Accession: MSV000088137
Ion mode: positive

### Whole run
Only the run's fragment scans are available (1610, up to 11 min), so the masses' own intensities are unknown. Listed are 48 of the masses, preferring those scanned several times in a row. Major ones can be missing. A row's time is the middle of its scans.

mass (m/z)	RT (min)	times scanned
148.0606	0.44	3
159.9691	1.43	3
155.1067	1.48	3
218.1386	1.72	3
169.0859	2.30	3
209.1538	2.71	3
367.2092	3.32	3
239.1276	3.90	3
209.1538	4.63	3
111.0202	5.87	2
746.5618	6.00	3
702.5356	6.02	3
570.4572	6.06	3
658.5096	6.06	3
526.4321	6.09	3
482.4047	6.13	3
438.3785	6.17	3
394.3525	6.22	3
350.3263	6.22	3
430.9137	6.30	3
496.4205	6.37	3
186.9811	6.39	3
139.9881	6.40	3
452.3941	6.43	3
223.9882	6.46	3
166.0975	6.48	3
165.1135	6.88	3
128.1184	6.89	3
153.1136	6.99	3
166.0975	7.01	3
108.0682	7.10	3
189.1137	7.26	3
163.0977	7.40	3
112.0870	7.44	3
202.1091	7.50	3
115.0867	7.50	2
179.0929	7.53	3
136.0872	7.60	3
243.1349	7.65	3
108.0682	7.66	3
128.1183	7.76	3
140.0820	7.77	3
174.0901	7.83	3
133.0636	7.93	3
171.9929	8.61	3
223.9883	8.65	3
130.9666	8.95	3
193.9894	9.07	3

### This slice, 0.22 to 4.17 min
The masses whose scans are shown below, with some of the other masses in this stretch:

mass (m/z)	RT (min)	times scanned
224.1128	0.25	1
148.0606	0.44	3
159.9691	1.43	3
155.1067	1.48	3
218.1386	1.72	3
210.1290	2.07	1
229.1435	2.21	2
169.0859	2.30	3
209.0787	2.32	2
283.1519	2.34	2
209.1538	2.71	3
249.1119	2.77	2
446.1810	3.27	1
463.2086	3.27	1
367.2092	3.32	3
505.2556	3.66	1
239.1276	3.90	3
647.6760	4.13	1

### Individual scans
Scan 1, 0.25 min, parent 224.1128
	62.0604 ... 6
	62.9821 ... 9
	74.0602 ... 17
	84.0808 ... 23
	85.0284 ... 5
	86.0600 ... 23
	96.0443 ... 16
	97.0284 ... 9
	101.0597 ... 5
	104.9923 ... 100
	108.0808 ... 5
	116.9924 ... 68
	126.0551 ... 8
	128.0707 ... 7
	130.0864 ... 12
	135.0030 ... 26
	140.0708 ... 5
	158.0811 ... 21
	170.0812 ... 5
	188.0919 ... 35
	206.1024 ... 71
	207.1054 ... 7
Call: Ion C8H18NO6+, likely [M+H]+ of C8H17NO6; structure open. Likely class: Organooxygen compounds.
Peaks:
- 62.0604 C2H8NO+
- 74.0602 C3H8NO+
- 84.0808 C5H10N+
- 85.0284 C4H5O2+
- 86.0600 C4H8NO+
- 96.0443 C5H6NO+
- 97.0284 C5H5O2+
- 101.0597 C5H9O2+
- 108.0808 C7H10N+
- 126.0551 C6H8NO2+
- 128.0707 C6H10NO2+
- 130.0864 C6H12NO2+ (loss of C2H6O4)
- 140.0708 C7H10NO2+
- 158.0811 C7H12NO3+
- 170.0812 C8H12NO3+ (loss of 3 H2O)
- 188.0919 C8H14NO4+ (loss of 2 H2O)
- 206.1024 C8H16NO5+ (loss of H2O)

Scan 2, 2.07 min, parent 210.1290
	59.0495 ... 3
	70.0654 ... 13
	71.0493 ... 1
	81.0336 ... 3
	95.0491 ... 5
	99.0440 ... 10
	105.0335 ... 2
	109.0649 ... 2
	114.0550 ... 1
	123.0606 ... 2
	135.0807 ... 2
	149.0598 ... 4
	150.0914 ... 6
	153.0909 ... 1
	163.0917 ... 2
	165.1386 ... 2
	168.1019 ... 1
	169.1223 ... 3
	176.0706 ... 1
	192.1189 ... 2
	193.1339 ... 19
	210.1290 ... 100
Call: Ion C12H17FNO+, likely [M+H]+ of C12H16FNO; structure open. This scan alone may not settle the call.
Peaks:
- 59.0495 C3H7O+
- 70.0654 C4H8N+
- 71.0493 C4H7O+
- 81.0336 C5H5O+
- 95.0491 C6H7O+
- 105.0335 C7H5O+
- 109.0649 C7H9O+
- 123.0606 C8H8F+ (loss of C4H9NO)
- 135.0807 C9H11O+ (loss of C3H6FN)
- 150.0914 C9H12NO+ (loss of C3H5F)
- 163.0917 C11H12F+ (loss of CH5NO)
- 192.1189 C12H15FN+ (loss of H2O)
- 210.1290 precursor
Chance of each structure for C12H16FNO [M+H]+:
- [(3S,4R)-4-(4-fluorophenyl)piperidin-3-yl]methanol, OCC1CNCCC1c1ccc(F)cc1: 15%
- something else: 85%

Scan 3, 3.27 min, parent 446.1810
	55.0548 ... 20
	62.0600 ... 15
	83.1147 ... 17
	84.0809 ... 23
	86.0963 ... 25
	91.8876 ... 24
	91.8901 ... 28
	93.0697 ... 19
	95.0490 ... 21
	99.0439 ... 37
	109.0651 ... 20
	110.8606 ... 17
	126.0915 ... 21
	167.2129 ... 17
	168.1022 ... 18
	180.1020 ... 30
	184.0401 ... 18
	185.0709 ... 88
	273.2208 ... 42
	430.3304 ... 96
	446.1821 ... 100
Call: By mass alone: 168.1022 C9H14NO2+, 126.0915 C7H12NO+, 109.0651 C7H9O+, 99.0439 C5H7O2+, 95.0490 C6H7O+, 93.0697 C7H9+, 86.0963 C5H12N+, 84.0809 C5H10N+, 62.0600 C2H8NO+, 55.0548 C4H7+. Often a marker: 86.0963 (leucine or isoleucine immonium), 84.0809 (lysine or pipecolate immonium); isomers are possible.

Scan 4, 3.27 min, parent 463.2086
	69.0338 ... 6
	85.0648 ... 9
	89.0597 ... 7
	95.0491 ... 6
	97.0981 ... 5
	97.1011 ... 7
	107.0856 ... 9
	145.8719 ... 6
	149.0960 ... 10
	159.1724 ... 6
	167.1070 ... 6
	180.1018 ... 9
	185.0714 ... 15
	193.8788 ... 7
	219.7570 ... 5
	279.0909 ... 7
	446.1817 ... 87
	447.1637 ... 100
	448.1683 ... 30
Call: Ion C24H27N6O4+, likely [M+NH4]+ of C24H23N5O4; structure open. Much of the strong signal is not assigned to this ion.

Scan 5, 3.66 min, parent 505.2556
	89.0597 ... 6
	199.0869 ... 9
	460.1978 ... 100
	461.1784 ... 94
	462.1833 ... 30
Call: Ion formula probably C27H33N6O4+. Much of the strong signal is not assigned to this ion.

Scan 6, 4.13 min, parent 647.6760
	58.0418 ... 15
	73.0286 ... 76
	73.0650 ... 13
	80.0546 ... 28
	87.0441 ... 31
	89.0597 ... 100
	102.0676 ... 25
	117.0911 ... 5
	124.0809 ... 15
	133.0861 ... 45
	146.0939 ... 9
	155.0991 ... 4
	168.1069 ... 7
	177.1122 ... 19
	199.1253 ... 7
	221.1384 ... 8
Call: By mass alone: 133.0861 C6H13O3+, 89.0597 C4H9O2+, 87.0441 C4H7O2+, 73.0650 C4H9O+, 73.0286 C3H5O2+. Often a marker: 133.0861 (polyethylene glycol unit), 89.0597 (polyethylene glycol unit); isomers are possible.

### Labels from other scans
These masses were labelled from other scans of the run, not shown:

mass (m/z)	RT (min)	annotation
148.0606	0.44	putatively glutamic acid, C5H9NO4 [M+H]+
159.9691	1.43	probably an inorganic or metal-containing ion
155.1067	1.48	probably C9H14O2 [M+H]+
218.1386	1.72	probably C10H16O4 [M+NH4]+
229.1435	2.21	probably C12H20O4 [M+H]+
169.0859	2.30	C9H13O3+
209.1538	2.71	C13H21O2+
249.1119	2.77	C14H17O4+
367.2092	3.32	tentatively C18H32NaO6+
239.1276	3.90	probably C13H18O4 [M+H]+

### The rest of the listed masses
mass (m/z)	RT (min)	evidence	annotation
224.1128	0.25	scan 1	probably C8H17NO6 [M+H]+
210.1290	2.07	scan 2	probably C12H16FNO [M+H]+
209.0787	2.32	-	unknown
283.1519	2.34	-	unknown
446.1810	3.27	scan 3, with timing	probably [M+H]+ of the molecule that gives 463.2086 (C24H23N5O4)
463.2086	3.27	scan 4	probably C24H23N5O4 [M+NH4]+ (the spectrum may be mixed)
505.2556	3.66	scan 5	tentatively C27H33N6O4+ (the spectrum may be mixed)
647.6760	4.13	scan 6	unknown

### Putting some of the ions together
- At 3.27 min, 2 masses probably come from one molecule, C24H23N5O4: 463.2086 [M+NH4]+ and 446.1810 [M+H]+.